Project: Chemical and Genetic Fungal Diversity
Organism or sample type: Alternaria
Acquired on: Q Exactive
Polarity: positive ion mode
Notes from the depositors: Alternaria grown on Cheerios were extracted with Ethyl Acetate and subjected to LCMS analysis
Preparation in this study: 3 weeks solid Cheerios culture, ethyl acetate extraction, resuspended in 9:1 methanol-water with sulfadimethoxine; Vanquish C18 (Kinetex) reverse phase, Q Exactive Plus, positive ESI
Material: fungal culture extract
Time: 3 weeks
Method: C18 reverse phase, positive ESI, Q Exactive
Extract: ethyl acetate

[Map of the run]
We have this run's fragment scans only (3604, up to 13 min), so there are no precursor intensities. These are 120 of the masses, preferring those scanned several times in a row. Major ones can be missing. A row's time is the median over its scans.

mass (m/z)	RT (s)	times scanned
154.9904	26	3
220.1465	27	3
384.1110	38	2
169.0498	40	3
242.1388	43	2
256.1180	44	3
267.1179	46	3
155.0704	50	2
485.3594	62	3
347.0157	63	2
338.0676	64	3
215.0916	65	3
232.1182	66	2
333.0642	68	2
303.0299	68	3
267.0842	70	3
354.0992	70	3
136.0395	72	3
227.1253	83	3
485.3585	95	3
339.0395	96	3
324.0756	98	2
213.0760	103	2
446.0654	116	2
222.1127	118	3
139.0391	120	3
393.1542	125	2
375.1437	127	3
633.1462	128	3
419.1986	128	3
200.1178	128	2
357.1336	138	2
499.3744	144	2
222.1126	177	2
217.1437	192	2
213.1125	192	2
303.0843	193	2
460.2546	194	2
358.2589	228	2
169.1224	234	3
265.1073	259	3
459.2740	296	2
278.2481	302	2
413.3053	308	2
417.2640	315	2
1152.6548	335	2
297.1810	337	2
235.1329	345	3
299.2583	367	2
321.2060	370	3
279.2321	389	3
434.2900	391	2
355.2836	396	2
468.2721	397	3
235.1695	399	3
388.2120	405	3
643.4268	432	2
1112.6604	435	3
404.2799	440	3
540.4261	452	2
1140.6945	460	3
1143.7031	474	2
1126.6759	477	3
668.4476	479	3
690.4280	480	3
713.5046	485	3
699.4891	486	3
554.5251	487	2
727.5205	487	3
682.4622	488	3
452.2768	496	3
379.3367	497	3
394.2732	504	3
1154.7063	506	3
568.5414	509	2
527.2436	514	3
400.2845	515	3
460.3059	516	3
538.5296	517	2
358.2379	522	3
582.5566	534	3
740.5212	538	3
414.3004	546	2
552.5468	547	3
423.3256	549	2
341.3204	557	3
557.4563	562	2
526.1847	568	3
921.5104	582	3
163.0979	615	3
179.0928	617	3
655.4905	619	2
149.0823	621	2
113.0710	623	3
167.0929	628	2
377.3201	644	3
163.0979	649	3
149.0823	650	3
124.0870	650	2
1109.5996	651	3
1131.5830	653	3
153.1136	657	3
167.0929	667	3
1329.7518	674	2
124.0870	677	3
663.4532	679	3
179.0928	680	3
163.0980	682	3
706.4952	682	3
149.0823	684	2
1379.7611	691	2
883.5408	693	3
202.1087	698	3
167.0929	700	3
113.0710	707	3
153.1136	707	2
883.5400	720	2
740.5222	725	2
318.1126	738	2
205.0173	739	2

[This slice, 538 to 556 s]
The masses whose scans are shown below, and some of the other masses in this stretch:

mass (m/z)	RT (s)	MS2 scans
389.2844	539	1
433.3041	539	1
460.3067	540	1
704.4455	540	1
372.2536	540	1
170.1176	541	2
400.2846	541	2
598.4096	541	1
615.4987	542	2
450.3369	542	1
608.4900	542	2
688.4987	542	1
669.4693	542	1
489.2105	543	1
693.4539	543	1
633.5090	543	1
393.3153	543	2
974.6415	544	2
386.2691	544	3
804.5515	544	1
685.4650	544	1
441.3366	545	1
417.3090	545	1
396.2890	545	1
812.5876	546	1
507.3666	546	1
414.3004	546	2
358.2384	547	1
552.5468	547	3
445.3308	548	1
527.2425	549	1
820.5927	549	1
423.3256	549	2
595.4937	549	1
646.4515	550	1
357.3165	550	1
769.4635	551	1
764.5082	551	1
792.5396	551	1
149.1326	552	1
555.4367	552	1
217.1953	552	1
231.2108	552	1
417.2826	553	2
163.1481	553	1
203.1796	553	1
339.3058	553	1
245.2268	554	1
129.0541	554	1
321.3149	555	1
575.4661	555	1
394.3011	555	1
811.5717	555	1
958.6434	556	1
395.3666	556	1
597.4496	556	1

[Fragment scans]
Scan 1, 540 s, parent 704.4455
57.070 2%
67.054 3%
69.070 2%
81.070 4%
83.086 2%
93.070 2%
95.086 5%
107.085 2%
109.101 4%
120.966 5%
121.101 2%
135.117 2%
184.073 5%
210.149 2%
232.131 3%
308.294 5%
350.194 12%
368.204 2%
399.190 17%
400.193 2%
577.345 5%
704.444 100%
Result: Level 4: C36H63N3O9 | [M+Na]+.
Assigned peaks: m/z 57.070 C4H9+; m/z 67.054 C5H7+; m/z 69.070 C5H9+; m/z 81.070 C6H9+; m/z 83.086 C6H11+; m/z 93.070 C7H9+; m/z 95.086 C7H11+; m/z 107.085 C8H11+; m/z 109.101 C8H13+; m/z 135.117 C10H15+; m/z 210.149 C12H20NO2+; m/z 232.131 C12H19NNaO2+; m/z 308.294 C20H38NO+; m/z 399.190 C20H28N2NaO5+; m/z 577.345 C29H50N2NaO8+; m/z 704.444 C36H63N3NaO9+ (precursor)

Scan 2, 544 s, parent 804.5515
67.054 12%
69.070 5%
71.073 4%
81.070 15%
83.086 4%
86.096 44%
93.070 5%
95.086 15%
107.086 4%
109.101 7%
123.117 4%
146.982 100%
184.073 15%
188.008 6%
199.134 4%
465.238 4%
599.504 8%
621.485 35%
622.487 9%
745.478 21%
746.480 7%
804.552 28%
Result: A weak lead: PC 36:4, C44H80NO8P, [M+Na]+. Estimated probability 0.60.
Assigned peaks: m/z 67.054 C5H7+; m/z 69.070 C5H9+; m/z 81.070 C6H9+; m/z 83.086 C6H11+; m/z 86.096 C5H12N+; m/z 93.070 C7H9+; m/z 95.086 C7H11+; m/z 109.101 C8H13+; m/z 146.982 C2H5NaO4P+; m/z 188.008 C4H8NNaO4P+; m/z 745.478 C41H71NaO8P+ loss of C3H9N; m/z 804.552 C44H80NNaO8P+ (precursor)

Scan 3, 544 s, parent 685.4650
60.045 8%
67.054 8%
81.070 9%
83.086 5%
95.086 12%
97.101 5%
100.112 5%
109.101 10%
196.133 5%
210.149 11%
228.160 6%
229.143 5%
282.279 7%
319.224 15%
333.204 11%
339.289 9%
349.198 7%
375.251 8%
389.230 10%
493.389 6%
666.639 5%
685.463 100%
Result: Best ion formula, uncertain: C39H66NaO8+. This ion alone may not settle the call. Estimated probability 0.65.
Assigned peaks: m/z 67.054 C5H7+; m/z 81.070 C6H9+; m/z 83.086 C6H11+; m/z 95.086 C7H11+; m/z 97.101 C7H13+; m/z 109.101 C8H13+; m/z 229.143 C12H21O4+; m/z 319.224 C18H32NaO3+; m/z 333.204 C18H30NaO4+; m/z 339.289 C21H39O3+; m/z 349.198 C18H30NaO5+; m/z 375.251 C21H36NaO4+; m/z 389.230 C21H34NaO5+; m/z 685.463 C39H66NaO8+ (precursor)

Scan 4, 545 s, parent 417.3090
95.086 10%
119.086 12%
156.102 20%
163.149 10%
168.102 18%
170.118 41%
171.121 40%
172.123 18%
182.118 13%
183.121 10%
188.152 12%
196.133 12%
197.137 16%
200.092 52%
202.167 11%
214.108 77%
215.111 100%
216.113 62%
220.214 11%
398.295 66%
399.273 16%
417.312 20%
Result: Small ions: 170.118 C9H16NO2+, 163.149 C12H19+, 156.102 C8H14NO2+, 119.086 C9H11+, 95.086 C7H11+.

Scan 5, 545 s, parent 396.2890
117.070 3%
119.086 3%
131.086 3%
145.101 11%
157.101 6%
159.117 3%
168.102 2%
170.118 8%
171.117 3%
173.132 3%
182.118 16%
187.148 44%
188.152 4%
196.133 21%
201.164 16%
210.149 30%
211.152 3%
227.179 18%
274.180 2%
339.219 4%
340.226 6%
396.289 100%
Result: Precursor loses C4H8 to 340.226. Formula candidates: C26H38NO2+ 0.79. Assuming C26H38NO2+: fragments: 340.226 C22H30NO2+, 274.180 C17H24NO2+, 227.179 C17H23+, 210.149 C12H20NO2+, 201.164 C15H21+, 196.133 C11H18NO2+, 187.148 C14H19+, 182.118 C10H16NO2+, 173.132 C13H17+, 171.117 C13H15+, 170.118 C9H16NO2+, 168.102 C9H14NO2+, 159.117 C12H15+, 157.101 C12H13+, 145.101 C11H13+, 131.086 C10H11+, 119.086 C9H11+, 117.070 C9H9+.

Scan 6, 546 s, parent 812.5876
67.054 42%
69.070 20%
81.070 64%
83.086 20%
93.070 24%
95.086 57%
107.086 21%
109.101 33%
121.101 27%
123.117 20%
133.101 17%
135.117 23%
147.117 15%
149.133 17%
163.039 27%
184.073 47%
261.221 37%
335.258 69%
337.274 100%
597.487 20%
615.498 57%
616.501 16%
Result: Small ions: 149.133 C11H17+, 147.117 C11H15+, 135.117 C10H15+, 133.101 C10H13+, 123.117 C9H15+, 109.101 C8H13+, 107.086 C8H11+, 95.086 C7H11+, 93.070 C7H9+, 83.086 C6H11+, 81.070 C6H9+, 69.070 C5H9+, 67.054 C5H7+.

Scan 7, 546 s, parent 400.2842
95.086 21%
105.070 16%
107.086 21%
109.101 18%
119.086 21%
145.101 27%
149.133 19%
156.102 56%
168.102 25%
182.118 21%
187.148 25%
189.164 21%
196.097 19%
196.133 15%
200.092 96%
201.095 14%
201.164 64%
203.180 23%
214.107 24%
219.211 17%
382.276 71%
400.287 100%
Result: C25H38NO3+; most likely C25H37NO3 as [M+H]+. No structure assigned. Estimated probability 0.92.
Assigned peaks: m/z 95.086 C7H11+; m/z 105.070 C8H9+; m/z 107.086 C8H11+; m/z 109.101 C8H13+; m/z 119.086 C9H11+; m/z 145.101 C11H13+; m/z 149.133 C11H17+; m/z 156.102 C8H14NO2+; m/z 168.102 C9H14NO2+; m/z 182.118 C10H16NO2+; m/z 187.148 C14H19+; m/z 189.164 C14H21+; m/z 196.097 C10H14NO3+; m/z 196.133 C11H18NO2+; m/z 201.164 C15H21+; m/z 203.180 C15H23+; m/z 219.211 C16H27+; m/z 382.276 C25H36NO2+ loss of H2O; m/z 400.287 C25H38NO3+ (precursor)
Possible structures for C25H37NO3 [M+H]+ (probability): CC=C(C)C1C(C)=CC2CCCC(C)C2C1C(=O)C1=C(O)C(C(C)C)N(C)C1=O, p=42%; CC=C(C)C1C(C)=CC2CCCC(C)C2C1C(O)=C1C(=O)NC(C(C)CC)C1=O (in silico), p=4%; not listed, p=54%

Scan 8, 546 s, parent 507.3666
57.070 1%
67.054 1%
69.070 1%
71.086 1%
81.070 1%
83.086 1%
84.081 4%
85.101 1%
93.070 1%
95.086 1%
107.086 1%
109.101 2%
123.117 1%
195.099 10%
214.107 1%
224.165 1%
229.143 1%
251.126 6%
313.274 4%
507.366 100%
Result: Small ions: 123.117 C9H15+, 109.101 C8H13+, 107.086 C8H11+, 95.086 C7H11+, 93.070 C7H9+, 85.101 C6H13+, 84.081 C5H10N+, 83.086 C6H11+, 81.070 C6H9+, 71.086 C5H11+, 69.070 C5H9+, 67.054 C5H7+, 57.070 C4H9+.

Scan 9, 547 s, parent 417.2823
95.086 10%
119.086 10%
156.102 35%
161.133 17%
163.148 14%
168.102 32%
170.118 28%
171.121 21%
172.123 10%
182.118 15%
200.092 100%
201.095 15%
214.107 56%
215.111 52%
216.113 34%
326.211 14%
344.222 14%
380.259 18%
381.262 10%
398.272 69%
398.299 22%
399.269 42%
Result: C25H38NO4+; most likely C25H37NO4 as [M+H]+. No structure assigned. The selected precursor is its M+1 isotope peak. Estimated probability 0.84.

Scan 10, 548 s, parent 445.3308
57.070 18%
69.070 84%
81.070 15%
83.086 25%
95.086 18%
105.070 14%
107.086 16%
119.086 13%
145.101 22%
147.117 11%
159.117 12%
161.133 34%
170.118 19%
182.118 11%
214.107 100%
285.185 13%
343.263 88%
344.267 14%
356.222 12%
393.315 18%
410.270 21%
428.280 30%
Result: Best ion formula, uncertain: C28H45O4+. Estimated probability 0.81.
Assigned peaks: m/z 57.070 C4H9+; m/z 69.070 C5H9+; m/z 81.070 C6H9+; m/z 83.086 C6H11+; m/z 95.086 C7H11+; m/z 105.070 C8H9+; m/z 107.086 C8H11+; m/z 119.086 C9H11+; m/z 145.101 C11H13+; m/z 147.117 C11H15+; m/z 159.117 C12H15+; m/z 161.133 C12H17+; m/z 285.185 C19H25O2+; m/z 343.263 C23H35O2+

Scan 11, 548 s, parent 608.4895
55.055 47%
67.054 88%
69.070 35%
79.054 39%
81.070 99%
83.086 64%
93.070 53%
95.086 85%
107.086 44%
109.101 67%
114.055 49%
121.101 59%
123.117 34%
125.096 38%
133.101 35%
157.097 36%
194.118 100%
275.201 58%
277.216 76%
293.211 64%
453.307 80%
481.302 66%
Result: Formula candidates: C36H66NO6+ 0.76. Assuming C36H66NO6+: assigned product ions: 293.211 C18H29O3+, 277.216 C18H29O2+, 275.201 C18H27O2+, 194.118 C11H16NO2+, 133.101 C10H13+, 125.096 C8H13O+, 123.117 C9H15+, 109.101 C8H13+, 107.086 C8H11+, 95.086 C7H11+, 93.070 C7H9+, 83.086 C6H11+, 81.070 C6H9+, 79.054 C6H7+, 69.070 C5H9+, 67.054 C5H7+, 55.055 C4H7+.

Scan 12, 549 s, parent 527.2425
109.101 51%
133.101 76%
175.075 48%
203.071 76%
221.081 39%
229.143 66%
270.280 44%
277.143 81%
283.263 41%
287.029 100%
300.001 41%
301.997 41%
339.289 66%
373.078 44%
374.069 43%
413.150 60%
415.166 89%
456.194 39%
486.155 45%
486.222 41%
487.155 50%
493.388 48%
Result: Small ions: 133.101 C10H13+, 109.101 C8H13+. Formula candidates: C25H39N2O8S+ 0.15.

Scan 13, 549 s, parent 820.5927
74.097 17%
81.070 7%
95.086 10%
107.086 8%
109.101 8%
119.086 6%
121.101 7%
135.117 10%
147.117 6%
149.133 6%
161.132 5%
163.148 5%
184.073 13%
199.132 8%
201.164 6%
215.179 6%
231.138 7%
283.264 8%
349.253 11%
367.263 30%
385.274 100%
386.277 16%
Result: C47H82NO10+; most likely C47H78O10 as [M+NH4]+. No structure assigned. Estimated probability 0.92.
Assigned peaks: m/z 81.070 C6H9+; m/z 95.086 C7H11+; m/z 107.086 C8H11+; m/z 109.101 C8H13+; m/z 119.086 C9H11+; m/z 135.117 C10H15+; m/z 147.117 C11H15+; m/z 149.133 C11H17+; m/z 161.132 C12H17+; m/z 163.148 C12H19+; m/z 201.164 C15H21+; m/z 215.179 C16H23+; m/z 231.138 C15H19O2+; m/z 283.264 C18H35O2+; m/z 349.253 C25H33O+; m/z 367.263 C25H35O2+; m/z 385.274 C25H37O3+

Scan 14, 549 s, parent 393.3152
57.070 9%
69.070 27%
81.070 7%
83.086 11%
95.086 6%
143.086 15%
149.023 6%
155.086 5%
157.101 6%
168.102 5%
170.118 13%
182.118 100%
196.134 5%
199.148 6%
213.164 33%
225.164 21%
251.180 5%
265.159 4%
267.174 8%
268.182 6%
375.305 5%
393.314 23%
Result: The ion is C28H41O+. A better scan would help confirm this.

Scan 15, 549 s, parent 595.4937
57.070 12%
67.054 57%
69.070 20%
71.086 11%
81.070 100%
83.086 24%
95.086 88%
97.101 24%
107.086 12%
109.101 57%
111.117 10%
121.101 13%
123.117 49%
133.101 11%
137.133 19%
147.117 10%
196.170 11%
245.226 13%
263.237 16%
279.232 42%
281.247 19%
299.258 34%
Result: C36H67O6+; most likely C36H66O6 as [M+H]+. No structure assigned. Estimated probability 0.80.
Assigned peaks: m/z 57.070 C4H9+; m/z 67.054 C5H7+; m/z 69.070 C5H9+; m/z 71.086 C5H11+; m/z 81.070 C6H9+; m/z 83.086 C6H11+; m/z 95.086 C7H11+; m/z 97.101 C7H13+; m/z 107.086 C8H11+; m/z 109.101 C8H13+; m/z 111.117 C8H15+; m/z 123.117 C9H15+; m/z 133.101 C10H13+; m/z 137.133 C10H17+; m/z 147.117 C11H15+; m/z 245.226 C18H29+; m/z 263.237 C18H31O+; m/z 279.232 C18H31O2+; m/z 281.247 C18H33O2+; m/z 299.258 C18H35O3+

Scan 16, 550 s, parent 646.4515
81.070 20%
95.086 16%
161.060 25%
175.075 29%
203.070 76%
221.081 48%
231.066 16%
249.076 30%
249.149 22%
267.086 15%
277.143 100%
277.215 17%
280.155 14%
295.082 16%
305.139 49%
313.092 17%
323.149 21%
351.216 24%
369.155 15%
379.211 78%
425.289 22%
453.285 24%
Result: Small ions: 95.086 C7H11+, 81.070 C6H9+.

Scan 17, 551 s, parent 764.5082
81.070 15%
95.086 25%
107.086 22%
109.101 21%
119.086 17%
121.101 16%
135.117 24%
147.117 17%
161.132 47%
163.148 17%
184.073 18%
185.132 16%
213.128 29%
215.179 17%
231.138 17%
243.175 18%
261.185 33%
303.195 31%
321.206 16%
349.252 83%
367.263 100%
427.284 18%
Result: Small ions: 163.148 C12H19+, 161.132 C12H17+, 147.117 C11H15+, 135.117 C10H15+, 119.086 C9H11+, 109.101 C8H13+, 107.086 C8H11+, 95.086 C7H11+, 81.070 C6H9+.

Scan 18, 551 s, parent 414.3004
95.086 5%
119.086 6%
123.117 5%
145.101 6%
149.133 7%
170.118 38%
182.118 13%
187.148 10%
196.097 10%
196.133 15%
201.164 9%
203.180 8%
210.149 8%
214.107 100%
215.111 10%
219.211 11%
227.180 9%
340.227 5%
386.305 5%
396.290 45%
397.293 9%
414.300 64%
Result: C26H40NO3+; most likely C26H39NO3 as [M+H]+. No structure assigned. Estimated probability 0.99.
Assigned peaks: m/z 95.086 C7H11+; m/z 119.086 C9H11+; m/z 123.117 C9H15+; m/z 145.101 C11H13+; m/z 149.133 C11H17+; m/z 170.118 C9H16NO2+; m/z 182.118 C10H16NO2+; m/z 187.148 C14H19+; m/z 196.097 C10H14NO3+; m/z 196.133 C11H18NO2+; m/z 201.164 C15H21+; m/z 203.180 C15H23+; m/z 210.149 C12H20NO2+; m/z 219.211 C16H27+; m/z 227.180 C17H23+; m/z 340.227 C22H30NO2+ loss of C4H10O; m/z 386.305 C25H40NO2+ loss of CO; m/z 396.290 C26H38NO2+ loss of H2O; m/z 414.300 C26H40NO3+ (precursor)
Possible structures for C26H39NO3 [M+H]+ (probability): CC=C(C)C1C=CC2CC(C)CC(C)C2C1C(O)=C1C(=O)C(C(C)CC)N(C)C1=O, p=28%; Trichobotrysin E, CC=C(C)C1C(C)=CC2CCCC(C)C2C1C(O)=C1C(=O)C(C(C)CC)N(C)C1=O, p=17%; not listed, p=55%

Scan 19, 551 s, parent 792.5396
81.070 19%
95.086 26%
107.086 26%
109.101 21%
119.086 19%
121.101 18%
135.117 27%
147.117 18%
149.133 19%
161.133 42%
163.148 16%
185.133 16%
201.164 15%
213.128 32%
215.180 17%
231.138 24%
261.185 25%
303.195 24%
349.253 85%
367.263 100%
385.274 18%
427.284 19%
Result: Small ions: 163.148 C12H19+, 161.133 C12H17+, 149.133 C11H17+, 147.117 C11H15+, 135.117 C10H15+, 119.086 C9H11+, 109.101 C8H13+, 107.086 C8H11+, 95.086 C7H11+, 81.070 C6H9+.

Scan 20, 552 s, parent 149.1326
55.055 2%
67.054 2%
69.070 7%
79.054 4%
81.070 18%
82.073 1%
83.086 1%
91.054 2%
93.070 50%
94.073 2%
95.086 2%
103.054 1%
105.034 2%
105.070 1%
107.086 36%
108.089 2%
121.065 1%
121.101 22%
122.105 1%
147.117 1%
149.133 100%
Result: The ion is C11H17+. Estimated probability 1.00.
Assigned peaks: m/z 55.055 C4H7+ loss of C7H10; m/z 67.054 C5H7+ loss of C6H10; m/z 69.070 C5H9+ loss of C6H8; m/z 79.054 C6H7+ loss of C5H10; m/z 81.070 C6H9+ loss of C5H8; m/z 91.054 C7H7+ loss of C4H10; m/z 93.070 C7H9+ loss of C4H8; m/z 95.086 C7H11+ loss of C4H6; m/z 107.086 C8H11+ loss of C3H6; m/z 149.133 C11H17+ (precursor)

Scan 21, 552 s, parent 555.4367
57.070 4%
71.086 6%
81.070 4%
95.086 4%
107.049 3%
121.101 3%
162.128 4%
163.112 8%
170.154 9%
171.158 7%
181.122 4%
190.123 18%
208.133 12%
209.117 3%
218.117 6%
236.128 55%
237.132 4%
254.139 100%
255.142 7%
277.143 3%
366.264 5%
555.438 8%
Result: Best ion formula, uncertain: C31H59N2O6+. Estimated probability 0.57.
Assigned peaks: m/z 57.070 C4H9+; m/z 71.086 C5H11+; m/z 162.128 C11H16N+; m/z 163.112 C11H15O+; m/z 170.154 C10H20NO+; m/z 190.123 C12H16NO+; m/z 208.133 C12H18NO2+; m/z 218.117 C13H16NO2+; m/z 236.128 C13H18NO3+; m/z 254.139 C13H20NO4+; m/z 366.264 C21H36NO4+; m/z 555.438 C31H59N2O6+ (precursor)

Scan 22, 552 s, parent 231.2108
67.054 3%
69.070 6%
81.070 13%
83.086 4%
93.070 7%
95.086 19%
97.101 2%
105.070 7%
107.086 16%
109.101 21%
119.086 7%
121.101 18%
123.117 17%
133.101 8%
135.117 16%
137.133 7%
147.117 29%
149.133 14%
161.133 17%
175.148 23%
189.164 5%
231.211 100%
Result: The ion is C17H27+. Estimated probability 1.00.
Assigned peaks: m/z 67.054 C5H7+; m/z 69.070 C5H9+; m/z 81.070 C6H9+; m/z 83.086 C6H11+; m/z 93.070 C7H9+; m/z 95.086 C7H11+; m/z 97.101 C7H13+; m/z 105.070 C8H9+; m/z 107.086 C8H11+; m/z 109.101 C8H13+; m/z 119.086 C9H11+; m/z 123.117 C9H15+; m/z 133.101 C10H13+ loss of C7H14; m/z 135.117 C10H15+ loss of C7H12; m/z 137.133 C10H17+ loss of C7H10; m/z 147.117 C11H15+ loss of C6H12; m/z 149.133 C11H17+ loss of C6H10; m/z 161.133 C12H17+ loss of C5H10; m/z 175.148 C13H19+ loss of C4H8; m/z 189.164 C14H21+ loss of C3H6; m/z 231.211 C17H27+ (precursor)

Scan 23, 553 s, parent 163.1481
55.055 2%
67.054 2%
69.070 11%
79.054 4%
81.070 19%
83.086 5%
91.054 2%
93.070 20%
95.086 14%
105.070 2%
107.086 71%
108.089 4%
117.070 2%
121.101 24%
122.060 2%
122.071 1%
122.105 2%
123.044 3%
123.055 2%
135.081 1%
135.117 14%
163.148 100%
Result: The ion is C12H19+. Estimated probability 1.00.
Assigned peaks: m/z 69.070 C5H9+ loss of C7H10; m/z 79.054 C6H7+ loss of C6H12; m/z 81.070 C6H9+ loss of C6H10; m/z 83.086 C6H11+ loss of C6H8; m/z 93.070 C7H9+ loss of C5H10; m/z 95.086 C7H11+ loss of C5H8; m/z 107.086 C8H11+ loss of C4H8; m/z 135.117 C10H15+ loss of C2H4; m/z 163.148 C12H19+ (precursor)

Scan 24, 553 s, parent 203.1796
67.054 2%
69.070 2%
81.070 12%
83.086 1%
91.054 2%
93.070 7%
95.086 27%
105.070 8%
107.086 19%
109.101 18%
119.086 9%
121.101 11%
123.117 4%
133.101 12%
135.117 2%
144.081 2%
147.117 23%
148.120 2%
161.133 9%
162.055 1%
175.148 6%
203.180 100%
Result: The ion is C15H23+. Estimated probability 1.00.
Assigned peaks: m/z 67.054 C5H7+; m/z 69.070 C5H9+; m/z 81.070 C6H9+; m/z 83.086 C6H11+; m/z 91.054 C7H7+; m/z 93.070 C7H9+; m/z 95.086 C7H11+; m/z 105.070 C8H9+ loss of C7H14; m/z 107.086 C8H11+ loss of C7H12; m/z 109.101 C8H13+ loss of C7H10; m/z 119.086 C9H11+ loss of C6H12; m/z 123.117 C9H15+ loss of C6H8; m/z 133.101 C10H13+ loss of C5H10; m/z 135.117 C10H15+ loss of C5H8; m/z 147.117 C11H15+ loss of C4H8; m/z 161.133 C12H17+ loss of C3H6; m/z 175.148 C13H19+ loss of C2H4; m/z 203.180 C15H23+ (precursor)

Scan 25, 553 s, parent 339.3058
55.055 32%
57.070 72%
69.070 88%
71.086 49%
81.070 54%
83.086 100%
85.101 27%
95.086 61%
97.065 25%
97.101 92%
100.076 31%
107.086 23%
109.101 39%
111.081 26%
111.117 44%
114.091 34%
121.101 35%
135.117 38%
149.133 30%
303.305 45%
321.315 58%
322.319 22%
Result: Best ion formula, uncertain: C25H39+. This ion alone may not settle the call. Estimated probability 0.68.
Assigned peaks: m/z 55.055 C4H7+; m/z 57.070 C4H9+; m/z 69.070 C5H9+; m/z 71.086 C5H11+; m/z 81.070 C6H9+; m/z 83.086 C6H11+; m/z 85.101 C6H13+; m/z 95.086 C7H11+; m/z 97.101 C7H13+; m/z 107.086 C8H11+; m/z 109.101 C8H13+; m/z 111.117 C8H15+; m/z 135.117 C10H15+; m/z 149.133 C11H17+

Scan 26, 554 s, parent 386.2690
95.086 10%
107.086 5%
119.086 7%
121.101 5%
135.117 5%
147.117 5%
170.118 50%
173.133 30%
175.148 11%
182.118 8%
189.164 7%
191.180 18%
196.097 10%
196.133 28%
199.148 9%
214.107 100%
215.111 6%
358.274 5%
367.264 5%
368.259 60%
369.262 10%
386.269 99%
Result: C24H36NO3+; most likely C24H35NO3 as [M+H]+. No structure assigned. Estimated probability 0.92.
Assigned peaks: m/z 95.086 C7H11+; m/z 107.086 C8H11+; m/z 119.086 C9H11+; m/z 135.117 C10H15+; m/z 147.117 C11H15+; m/z 170.118 C9H16NO2+; m/z 173.133 C13H17+; m/z 175.148 C13H19+; m/z 182.118 C10H16NO2+; m/z 189.164 C14H21+; m/z 191.180 C14H23+; m/z 196.097 C10H14NO3+; m/z 196.133 C11H18NO2+; m/z 199.148 C15H19+; m/z 358.274 C23H36NO2+ loss of CO; m/z 368.259 C24H34NO2+ loss of H2O; m/z 386.269 C24H36NO3+ (precursor)

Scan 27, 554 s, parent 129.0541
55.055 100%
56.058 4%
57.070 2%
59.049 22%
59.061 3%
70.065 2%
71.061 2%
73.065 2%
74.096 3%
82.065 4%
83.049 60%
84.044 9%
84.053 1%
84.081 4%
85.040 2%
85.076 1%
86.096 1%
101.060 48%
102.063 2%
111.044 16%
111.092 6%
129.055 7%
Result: The ion is C6H9O3+. Estimated probability 1.00. Class: Lactones.
Assigned peaks: m/z 55.055 C4H7+ loss of C2H2O3; m/z 59.049 C3H7O+ loss of C3H2O2; m/z 83.049 C5H7O+ loss of CH2O2; m/z 101.060 C5H9O2+ loss of CO; m/z 111.044 C6H7O2+ loss of H2O; m/z 129.055 C6H9O3+ (precursor)

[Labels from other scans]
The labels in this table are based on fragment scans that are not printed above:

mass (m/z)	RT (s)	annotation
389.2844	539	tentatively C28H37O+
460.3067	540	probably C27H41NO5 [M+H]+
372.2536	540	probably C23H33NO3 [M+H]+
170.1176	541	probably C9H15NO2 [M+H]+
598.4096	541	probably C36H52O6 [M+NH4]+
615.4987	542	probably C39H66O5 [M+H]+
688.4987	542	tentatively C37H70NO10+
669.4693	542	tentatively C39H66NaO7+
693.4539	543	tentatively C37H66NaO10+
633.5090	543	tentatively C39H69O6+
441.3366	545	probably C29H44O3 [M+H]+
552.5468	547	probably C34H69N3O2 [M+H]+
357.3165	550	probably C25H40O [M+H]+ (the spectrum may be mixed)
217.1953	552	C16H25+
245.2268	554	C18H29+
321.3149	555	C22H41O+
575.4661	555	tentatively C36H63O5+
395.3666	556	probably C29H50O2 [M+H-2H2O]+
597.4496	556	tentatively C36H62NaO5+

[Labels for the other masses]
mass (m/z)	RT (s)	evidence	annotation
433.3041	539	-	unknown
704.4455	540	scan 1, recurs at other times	probably C36H63N3O9 [M+Na]+ (perhaps background, or a peak's tail)
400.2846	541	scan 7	probably C25H37NO3 [M+H]+
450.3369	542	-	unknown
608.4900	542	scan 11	unknown
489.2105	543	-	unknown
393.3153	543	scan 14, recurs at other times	probably C28H41O+ (perhaps background, or a peak's tail)
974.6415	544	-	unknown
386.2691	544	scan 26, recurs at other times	probably C24H35NO3 [M+H]+ (perhaps background, or a peak's tail)
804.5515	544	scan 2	tentatively PC 36:4, C44H80NO8P [M+Na]+
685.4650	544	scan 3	tentatively C39H66NaO8+
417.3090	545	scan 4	unknown
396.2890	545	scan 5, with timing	probably [M+H-H2O]+ of the molecule that gives 414.3004 (C26H39NO3)
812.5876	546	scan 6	unknown
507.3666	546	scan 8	unknown
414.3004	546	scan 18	probably C26H39NO3 [M+H]+
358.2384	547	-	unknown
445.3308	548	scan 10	tentatively C28H45O4+
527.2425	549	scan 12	unknown
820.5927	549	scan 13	probably C47H78O10 [M+NH4]+
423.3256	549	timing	probably [M+H-H2O]+ of the molecule that gives 441.3366 (C29H44O3)
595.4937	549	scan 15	probably C36H66O6 [M+H]+
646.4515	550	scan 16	unknown
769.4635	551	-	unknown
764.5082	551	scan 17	unknown
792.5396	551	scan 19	unknown
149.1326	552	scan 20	C11H17+
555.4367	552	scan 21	tentatively C31H59N2O6+
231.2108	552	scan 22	C17H27+
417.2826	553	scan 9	perhaps an isotope peak of C25H38NO4+
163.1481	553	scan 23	C12H19+
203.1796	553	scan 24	C15H23+
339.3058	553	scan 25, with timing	probably [M+H-H2O]+ of the molecule that gives 357.3165 (C25H40O)
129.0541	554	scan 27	C6H9O3+
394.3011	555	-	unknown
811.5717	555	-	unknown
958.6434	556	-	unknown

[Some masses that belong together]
- At 545 s, 2 masses probably come from one molecule, C29H44O3: 441.3366 [M+H]+ and 423.3256 [M+H-H2O]+.
- At 546 s, 2 masses probably come from one molecule, C26H39NO3: 414.3004 [M+H]+ and 396.2890 [M+H-H2O]+.
- At 550 s, 2 masses probably come from one molecule, C25H40O: 357.3165 [M+H]+ and 339.3058 [M+H-H2O]+.